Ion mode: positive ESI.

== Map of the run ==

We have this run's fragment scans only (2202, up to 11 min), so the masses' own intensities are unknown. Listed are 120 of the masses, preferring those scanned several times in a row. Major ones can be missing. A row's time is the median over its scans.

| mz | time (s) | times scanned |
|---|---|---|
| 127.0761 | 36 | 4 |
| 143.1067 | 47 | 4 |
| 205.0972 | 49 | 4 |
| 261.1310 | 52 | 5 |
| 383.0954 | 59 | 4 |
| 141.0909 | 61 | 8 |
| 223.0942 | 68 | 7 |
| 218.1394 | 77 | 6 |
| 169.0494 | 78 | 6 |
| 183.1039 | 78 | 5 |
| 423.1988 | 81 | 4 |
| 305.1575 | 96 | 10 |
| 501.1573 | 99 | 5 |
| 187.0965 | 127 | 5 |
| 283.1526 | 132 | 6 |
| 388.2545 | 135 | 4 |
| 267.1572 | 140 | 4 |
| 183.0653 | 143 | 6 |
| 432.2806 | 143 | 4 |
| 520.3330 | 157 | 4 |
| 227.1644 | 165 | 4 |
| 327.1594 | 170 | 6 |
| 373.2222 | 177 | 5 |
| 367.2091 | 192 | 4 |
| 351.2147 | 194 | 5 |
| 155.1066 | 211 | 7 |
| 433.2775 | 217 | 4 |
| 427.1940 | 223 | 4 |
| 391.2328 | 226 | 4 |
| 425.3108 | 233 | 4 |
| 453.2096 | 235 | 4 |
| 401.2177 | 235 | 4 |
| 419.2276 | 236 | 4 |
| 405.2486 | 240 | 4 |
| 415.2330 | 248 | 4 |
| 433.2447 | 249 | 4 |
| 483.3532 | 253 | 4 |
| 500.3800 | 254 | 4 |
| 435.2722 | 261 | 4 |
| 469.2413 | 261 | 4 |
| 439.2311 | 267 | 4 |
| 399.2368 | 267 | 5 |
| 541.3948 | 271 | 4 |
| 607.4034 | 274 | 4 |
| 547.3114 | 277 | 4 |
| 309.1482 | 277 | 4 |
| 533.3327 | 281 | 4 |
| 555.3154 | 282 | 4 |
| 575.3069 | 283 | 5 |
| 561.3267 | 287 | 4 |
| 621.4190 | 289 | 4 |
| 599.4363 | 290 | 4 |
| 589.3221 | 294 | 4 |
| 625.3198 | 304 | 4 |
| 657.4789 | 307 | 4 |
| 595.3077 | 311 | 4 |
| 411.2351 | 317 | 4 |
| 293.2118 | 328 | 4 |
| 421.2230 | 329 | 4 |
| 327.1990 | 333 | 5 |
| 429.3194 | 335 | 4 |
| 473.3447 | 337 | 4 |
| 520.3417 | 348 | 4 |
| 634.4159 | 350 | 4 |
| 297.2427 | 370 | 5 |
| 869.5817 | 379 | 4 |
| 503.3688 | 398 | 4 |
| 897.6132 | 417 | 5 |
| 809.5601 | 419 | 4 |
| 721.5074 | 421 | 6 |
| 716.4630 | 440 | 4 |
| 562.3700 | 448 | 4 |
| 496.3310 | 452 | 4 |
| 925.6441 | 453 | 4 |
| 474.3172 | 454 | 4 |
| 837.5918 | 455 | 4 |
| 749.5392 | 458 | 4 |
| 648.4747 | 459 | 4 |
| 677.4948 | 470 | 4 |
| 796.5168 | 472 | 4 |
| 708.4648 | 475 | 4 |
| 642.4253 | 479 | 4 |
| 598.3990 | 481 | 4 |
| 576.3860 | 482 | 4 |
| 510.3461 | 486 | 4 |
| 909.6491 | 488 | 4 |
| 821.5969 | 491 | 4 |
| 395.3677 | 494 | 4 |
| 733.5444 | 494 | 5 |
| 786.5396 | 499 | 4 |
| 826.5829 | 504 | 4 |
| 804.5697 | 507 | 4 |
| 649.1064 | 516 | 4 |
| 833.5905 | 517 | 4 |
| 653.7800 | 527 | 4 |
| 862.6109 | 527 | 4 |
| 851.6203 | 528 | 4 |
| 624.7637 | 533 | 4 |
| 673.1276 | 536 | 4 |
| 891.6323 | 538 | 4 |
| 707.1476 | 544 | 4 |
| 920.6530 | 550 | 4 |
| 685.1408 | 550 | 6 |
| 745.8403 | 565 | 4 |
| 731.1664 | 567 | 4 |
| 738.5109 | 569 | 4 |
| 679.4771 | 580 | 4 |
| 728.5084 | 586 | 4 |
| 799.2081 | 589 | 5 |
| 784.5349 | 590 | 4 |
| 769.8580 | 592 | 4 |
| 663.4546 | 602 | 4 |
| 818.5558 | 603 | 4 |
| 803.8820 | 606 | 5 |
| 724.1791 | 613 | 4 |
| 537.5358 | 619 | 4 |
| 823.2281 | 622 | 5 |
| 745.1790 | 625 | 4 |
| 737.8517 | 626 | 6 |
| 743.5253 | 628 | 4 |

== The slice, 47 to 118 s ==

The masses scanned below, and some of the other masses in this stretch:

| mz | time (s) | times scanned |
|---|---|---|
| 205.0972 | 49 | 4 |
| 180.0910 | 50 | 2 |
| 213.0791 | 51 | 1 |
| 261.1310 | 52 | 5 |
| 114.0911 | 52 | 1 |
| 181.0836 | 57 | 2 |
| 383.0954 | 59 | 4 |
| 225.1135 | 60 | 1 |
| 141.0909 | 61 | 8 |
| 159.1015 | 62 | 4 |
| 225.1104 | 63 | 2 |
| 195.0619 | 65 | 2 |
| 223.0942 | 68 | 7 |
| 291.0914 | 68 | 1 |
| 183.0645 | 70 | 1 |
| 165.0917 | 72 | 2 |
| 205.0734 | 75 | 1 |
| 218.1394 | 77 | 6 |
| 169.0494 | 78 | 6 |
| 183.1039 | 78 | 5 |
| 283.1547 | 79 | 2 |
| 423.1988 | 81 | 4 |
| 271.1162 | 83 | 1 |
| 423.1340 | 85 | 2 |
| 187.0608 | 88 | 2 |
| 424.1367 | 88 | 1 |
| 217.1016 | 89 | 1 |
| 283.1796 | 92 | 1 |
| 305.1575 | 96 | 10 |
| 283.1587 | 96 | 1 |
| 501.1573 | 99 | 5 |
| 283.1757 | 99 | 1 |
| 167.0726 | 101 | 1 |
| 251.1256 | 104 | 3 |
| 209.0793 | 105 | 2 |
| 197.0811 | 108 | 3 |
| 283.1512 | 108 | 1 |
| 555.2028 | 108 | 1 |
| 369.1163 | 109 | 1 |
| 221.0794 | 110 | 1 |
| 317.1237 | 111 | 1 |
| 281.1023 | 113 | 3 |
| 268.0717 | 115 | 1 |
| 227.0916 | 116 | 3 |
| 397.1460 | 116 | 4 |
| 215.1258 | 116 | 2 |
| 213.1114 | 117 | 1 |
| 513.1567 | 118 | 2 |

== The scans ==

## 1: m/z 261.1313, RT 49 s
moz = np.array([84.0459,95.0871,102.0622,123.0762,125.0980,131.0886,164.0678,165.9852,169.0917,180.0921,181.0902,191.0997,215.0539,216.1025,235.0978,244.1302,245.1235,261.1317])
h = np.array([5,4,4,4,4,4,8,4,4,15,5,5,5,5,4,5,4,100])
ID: The ion is C10H22NaO6+. This ion alone may not settle the call.

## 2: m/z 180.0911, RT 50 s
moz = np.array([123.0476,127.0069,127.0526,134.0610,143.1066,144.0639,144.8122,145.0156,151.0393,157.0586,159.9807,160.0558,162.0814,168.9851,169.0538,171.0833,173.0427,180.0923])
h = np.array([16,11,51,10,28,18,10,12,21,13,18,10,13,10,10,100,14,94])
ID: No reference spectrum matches. No formula scored well. Mass differences fit H2O to 162.0814.

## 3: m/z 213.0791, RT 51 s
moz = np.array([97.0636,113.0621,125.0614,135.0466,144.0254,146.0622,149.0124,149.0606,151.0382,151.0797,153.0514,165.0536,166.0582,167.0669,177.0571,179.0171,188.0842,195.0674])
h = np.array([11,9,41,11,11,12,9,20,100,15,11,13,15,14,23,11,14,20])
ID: Best ion formula, uncertain: C7H17O5S+. Much of the strong signal is not assigned to this ion.

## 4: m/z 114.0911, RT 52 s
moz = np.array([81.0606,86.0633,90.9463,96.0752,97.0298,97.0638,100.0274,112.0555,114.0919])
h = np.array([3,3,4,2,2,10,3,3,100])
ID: The ion is C6H12NO+.

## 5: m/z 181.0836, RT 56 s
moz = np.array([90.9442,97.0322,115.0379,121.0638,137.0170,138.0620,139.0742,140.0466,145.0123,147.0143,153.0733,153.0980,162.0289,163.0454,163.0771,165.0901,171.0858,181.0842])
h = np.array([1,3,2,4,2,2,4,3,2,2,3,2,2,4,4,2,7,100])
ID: Best ion formula, uncertain: C8H14NaO3+. This scan alone may not settle the call.

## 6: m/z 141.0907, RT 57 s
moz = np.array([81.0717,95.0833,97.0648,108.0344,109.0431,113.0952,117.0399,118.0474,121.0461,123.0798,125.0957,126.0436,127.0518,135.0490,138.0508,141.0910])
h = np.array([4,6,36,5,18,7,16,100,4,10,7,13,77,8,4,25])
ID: Best ion formula, uncertain: C8H13O2+. Much of the strong signal is not assigned to this ion.

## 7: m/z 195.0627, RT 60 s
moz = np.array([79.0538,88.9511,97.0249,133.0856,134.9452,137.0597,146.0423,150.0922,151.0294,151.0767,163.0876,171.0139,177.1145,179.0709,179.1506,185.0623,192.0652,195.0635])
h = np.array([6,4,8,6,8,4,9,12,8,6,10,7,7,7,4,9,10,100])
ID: Best ion formula, uncertain: C8H12NaO4+. This scan alone may not settle the call.

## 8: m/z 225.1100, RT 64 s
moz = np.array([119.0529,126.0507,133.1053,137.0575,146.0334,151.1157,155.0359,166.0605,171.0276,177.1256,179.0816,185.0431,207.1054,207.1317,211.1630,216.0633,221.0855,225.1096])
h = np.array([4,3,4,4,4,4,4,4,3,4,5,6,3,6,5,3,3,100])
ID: Best ion formula, uncertain: C10H18NaO4+. This scan alone may not settle the call.

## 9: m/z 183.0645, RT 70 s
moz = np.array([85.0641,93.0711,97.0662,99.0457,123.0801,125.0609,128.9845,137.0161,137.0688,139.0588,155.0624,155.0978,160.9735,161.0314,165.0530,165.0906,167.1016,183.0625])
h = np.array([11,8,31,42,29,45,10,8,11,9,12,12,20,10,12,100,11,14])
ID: Best ion formula, uncertain: C9H11O4+. This scan alone may not settle the call.

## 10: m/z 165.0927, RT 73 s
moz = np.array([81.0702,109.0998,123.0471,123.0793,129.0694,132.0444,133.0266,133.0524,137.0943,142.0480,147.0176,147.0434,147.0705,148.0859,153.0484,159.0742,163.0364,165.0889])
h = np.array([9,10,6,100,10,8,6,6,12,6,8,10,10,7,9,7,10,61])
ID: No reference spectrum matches. No formula scored well. By mass alone: 81.0702 C6H9+.

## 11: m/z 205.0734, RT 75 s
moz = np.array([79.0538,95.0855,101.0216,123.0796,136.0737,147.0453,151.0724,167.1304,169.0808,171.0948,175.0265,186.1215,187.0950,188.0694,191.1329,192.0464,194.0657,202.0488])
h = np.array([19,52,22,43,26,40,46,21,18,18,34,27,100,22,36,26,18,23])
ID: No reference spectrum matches. No formula scored well. By mass alone: 95.0855 C7H11+, 79.0538 C6H7+.

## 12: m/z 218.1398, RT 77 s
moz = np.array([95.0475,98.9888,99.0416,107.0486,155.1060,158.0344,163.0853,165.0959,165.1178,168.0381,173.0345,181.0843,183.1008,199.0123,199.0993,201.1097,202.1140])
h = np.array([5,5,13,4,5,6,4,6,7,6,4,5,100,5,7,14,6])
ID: C10H20NO4+; most likely C10H16O4 as [M+NH4]+. No structure assigned. This scan alone may not settle the call.
Assigned peaks: 107.0486: C7H7O+; 155.1060: C9H15O2+ loss of CH5NO2; 183.1008: C10H15O3+ loss of H2O + NH3
Possible structures for C10H16O4 [M+NH4]+ (probability): 6,9-dioxo-decanoic acid, CC(=O)CCC(=O)CCCCC(=O)O 0.05; 2-[1-(carboxymethyl)cyclohexyl]acetic acid, O=C(O)CC1(CC(=O)O)CCCCC1 0.03; CC12CCC3(C)C(C)(OOC3(C)O1)O2 0.03; not listed 0.89

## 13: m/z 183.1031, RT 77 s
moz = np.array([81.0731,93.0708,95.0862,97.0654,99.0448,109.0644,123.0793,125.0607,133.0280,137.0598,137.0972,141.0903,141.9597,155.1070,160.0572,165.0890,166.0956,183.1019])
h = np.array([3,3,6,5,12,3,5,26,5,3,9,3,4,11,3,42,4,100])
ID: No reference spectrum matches. No formula scored well. Mass differences fit CO to 155.1070, CH2O2 to 137.0972. By mass alone: 155.1070 C9H15O2+, 137.0598 C8H9O2+, 109.0644 C7H9O+.

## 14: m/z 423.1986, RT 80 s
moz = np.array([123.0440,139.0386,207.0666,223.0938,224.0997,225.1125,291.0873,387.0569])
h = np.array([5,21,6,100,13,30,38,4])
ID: Comes out with scan 12, and together they fit one molecule, C10H16O4, as [M+NH4]+ there and [2M+Na]+ here. The ion is then C20H32NaO8+.
Assigned peaks: 123.0440: C7H7O2+; 139.0386: C7H7O3+; 223.0938: C10H16NaO4+; 225.1125: C12H17O4+

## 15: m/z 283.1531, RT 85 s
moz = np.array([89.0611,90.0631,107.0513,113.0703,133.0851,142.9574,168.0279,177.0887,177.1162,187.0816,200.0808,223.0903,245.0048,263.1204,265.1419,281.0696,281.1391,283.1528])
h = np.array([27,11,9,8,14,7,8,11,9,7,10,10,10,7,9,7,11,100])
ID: The ion is C15H23O5+. This scan alone may not settle the call.

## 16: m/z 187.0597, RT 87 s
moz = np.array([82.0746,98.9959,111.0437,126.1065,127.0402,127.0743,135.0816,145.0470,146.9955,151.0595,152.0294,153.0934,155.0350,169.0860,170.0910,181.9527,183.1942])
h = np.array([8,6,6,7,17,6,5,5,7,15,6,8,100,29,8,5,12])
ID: Best ion formula, uncertain: C8H11O5+.

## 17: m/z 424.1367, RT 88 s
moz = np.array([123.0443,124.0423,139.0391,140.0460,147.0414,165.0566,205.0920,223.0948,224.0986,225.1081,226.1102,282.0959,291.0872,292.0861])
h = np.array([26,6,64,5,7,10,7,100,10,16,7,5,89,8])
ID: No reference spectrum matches. No formula scored well. By mass alone: 139.0391 C7H7O3+, 123.0443 C7H7O2+.

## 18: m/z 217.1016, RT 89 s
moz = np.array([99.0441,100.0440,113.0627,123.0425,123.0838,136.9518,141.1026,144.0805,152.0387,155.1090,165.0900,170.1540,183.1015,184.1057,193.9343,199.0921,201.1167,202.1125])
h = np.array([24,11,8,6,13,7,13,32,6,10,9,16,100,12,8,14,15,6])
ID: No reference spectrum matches. No formula scored well. By mass alone: 141.1026 C7H13N2O+, 99.0441 C5H7O2+.

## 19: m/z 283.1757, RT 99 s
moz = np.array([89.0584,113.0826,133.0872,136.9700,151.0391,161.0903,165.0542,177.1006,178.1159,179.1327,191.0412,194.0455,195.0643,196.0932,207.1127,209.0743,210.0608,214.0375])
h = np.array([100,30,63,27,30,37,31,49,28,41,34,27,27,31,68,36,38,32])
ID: The ion is C12H27O7+. This scan alone may not settle the call.

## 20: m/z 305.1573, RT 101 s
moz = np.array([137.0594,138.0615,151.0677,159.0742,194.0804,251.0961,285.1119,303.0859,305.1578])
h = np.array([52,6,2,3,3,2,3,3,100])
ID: [M+Na]+ of C12H26O7; best candidate, uncertain: Hexaethylene glycol, OCCOCCOCCOCCOCCOCCO. This ion alone may not settle the call.
Assigned peaks: 137.0594: C8H9O2+; 305.1578: precursor

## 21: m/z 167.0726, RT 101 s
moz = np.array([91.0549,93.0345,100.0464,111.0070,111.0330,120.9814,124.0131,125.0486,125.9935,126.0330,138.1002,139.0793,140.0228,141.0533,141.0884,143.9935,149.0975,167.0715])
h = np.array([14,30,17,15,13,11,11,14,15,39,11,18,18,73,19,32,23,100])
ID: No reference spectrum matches. No formula scored well.

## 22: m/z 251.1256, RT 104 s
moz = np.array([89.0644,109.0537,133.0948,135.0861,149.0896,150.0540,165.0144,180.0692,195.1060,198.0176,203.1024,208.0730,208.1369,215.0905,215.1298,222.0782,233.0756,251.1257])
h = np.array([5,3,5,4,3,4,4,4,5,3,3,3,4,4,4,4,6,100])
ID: Best ion formula, uncertain: C12H20NaO4+. This scan alone may not settle the call.

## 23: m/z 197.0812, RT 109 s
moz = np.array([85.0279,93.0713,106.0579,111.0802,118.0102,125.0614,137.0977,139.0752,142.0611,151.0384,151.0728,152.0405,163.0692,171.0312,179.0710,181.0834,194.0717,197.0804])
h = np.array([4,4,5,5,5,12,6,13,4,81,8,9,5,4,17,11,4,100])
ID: C10H13O4+; most likely C10H12O4 as [M+H]+. No structure assigned. Likely class: Organooxygen compounds. This scan alone may not settle the call.
Assigned peaks: 85.0279: C4H5O2+; 111.0802: C7H11O+ loss of C3H2O3; 139.0752: C8H11O2+ loss of C2H2O2; 151.0384: C8H7O3+ loss of C2H6O; 197.0804: precursor
Possible structures for C10H12O4 [M+H]+ (probability): beta-Hydroxypropiovanillone, COc1cc(C(=O)CCO)ccc1O 0.11; not listed 0.89

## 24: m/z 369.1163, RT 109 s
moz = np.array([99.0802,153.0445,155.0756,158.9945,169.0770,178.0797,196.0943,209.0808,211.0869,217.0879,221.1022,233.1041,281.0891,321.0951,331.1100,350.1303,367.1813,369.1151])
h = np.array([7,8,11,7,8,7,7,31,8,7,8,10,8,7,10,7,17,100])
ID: Best ion formula, uncertain: C15H22NaO9+. This scan alone may not settle the call.

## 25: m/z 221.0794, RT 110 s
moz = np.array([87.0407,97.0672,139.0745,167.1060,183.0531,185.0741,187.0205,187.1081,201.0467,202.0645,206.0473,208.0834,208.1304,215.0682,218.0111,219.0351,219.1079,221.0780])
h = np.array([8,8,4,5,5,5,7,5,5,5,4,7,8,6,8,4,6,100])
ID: Best ion formula, uncertain: C10H14NaO4+. This scan alone may not settle the call.

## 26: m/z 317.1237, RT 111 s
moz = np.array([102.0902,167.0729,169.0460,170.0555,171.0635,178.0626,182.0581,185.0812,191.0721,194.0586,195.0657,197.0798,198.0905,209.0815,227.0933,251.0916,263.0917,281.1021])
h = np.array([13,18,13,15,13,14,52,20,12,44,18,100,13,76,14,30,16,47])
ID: C14H21O8+; most likely C14H20O8 as [M+H]+. No structure assigned.
Assigned peaks: 178.0626: C10H10O3+•; 185.0812: C9H13O4+; 195.0657: C10H11O4+; 197.0798: C10H13O4+; 209.0815: C11H13O4+; 251.0916: C13H15O5+; 263.0917: C14H15O5+ loss of 3 H2O; 281.1021: C14H17O6+ loss of 2 H2O

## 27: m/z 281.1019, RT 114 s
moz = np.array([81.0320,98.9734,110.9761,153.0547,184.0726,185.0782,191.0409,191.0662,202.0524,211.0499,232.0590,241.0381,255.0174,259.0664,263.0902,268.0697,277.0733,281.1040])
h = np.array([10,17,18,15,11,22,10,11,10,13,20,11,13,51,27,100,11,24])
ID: Best ion formula, uncertain: C14H17O6+. This scan alone may not settle the call. Much of the strong signal is not assigned to this ion.

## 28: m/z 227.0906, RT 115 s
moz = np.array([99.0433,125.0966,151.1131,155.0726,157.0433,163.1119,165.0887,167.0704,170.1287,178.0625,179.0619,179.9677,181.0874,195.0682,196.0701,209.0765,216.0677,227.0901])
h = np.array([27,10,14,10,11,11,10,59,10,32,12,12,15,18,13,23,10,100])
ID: The ion is C11H15O5+. This scan alone may not settle the call.

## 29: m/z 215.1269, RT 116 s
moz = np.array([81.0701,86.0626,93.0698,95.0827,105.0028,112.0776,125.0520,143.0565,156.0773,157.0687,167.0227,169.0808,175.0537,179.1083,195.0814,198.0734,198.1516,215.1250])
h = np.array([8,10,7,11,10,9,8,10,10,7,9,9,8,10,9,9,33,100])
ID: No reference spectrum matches. No formula scored well. By mass alone: 93.0698 C7H9+, 81.0701 C6H9+.

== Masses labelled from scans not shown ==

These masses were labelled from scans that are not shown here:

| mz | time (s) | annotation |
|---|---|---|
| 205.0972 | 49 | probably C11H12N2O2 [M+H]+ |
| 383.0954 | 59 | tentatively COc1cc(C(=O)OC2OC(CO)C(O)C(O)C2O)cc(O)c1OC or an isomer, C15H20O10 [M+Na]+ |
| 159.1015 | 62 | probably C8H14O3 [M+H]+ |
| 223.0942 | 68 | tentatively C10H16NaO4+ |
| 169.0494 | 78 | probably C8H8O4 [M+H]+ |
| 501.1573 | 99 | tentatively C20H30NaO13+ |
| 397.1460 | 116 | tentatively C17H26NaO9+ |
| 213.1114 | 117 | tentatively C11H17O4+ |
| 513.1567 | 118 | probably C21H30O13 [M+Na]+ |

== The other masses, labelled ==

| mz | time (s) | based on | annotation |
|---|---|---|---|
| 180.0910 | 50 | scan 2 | not assigned |
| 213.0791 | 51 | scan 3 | tentatively C7H17O5S+ (the spectrum may be mixed) |
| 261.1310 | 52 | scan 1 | probably C10H22NaO6+ |
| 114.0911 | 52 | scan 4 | probably C6H12NO+ |
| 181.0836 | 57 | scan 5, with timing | probably [M+Na]+ of the molecule that gives 159.1015 (C8H14O3) |
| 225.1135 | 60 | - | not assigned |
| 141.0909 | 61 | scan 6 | tentatively C8H13O2+ (the spectrum may be mixed) |
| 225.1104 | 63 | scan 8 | tentatively C10H18NaO4+ |
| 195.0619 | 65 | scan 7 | tentatively C8H12NaO4+ |
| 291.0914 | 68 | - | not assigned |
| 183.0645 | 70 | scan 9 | tentatively C9H11O4+ |
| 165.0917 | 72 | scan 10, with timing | probably [M+H-2H2O]+ of the molecule that gives 218.1394 (C10H16O4) |
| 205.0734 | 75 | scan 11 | not assigned |
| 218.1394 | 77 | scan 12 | probably C10H16O4 [M+NH4]+ |
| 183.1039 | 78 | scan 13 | not assigned |
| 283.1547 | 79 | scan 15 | probably C15H23O5+ |
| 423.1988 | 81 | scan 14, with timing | probably [2M+Na]+ of the molecule that gives 218.1394 (C10H16O4) |
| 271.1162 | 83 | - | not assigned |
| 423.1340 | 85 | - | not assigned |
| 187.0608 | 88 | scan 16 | tentatively C8H11O5+ |
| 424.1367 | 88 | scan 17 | not assigned |
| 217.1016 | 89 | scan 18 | not assigned |
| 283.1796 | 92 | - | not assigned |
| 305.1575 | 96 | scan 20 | tentatively Hexaethylene glycol, C12H26O7 [M+Na]+, usually a lab contaminant |
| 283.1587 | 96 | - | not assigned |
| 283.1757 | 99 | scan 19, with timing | probably [M+H]+ of the molecule that gives 305.1575 (tentatively Hexaethylene glycol), usually a lab contaminant |
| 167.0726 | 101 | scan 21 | not assigned |
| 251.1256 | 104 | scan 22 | tentatively C12H20NaO4+ |
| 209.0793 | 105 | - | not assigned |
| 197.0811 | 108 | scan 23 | probably C10H12O4 [M+H]+ |
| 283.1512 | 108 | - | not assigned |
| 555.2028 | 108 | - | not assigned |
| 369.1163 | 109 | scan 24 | tentatively C15H22NaO9+ |
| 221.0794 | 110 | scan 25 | tentatively C10H14NaO4+ |
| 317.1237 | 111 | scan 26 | probably C14H20O8 [M+H]+ |
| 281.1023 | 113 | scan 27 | tentatively C14H17O6+ (the spectrum may be mixed) |
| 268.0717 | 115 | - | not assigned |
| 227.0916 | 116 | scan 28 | probably C11H15O5+ |
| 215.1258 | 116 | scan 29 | not assigned |

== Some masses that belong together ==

- At 62 s, 2 masses probably come from one molecule, C8H14O3: 159.1015 [M+H]+ and 181.0836 [M+Na]+.
- At 77 s, 3 masses probably come from one molecule, C10H16O4: 218.1394 [M+NH4]+, 165.0917 [M+H-2H2O]+ and 423.1988 [2M+Na]+.
- At 96 s, 2 masses probably come from one molecule, tentatively Hexaethylene glycol (C12H26O7), usually a lab contaminant: 305.1575 [M+Na]+ and 283.1757 [M+H]+.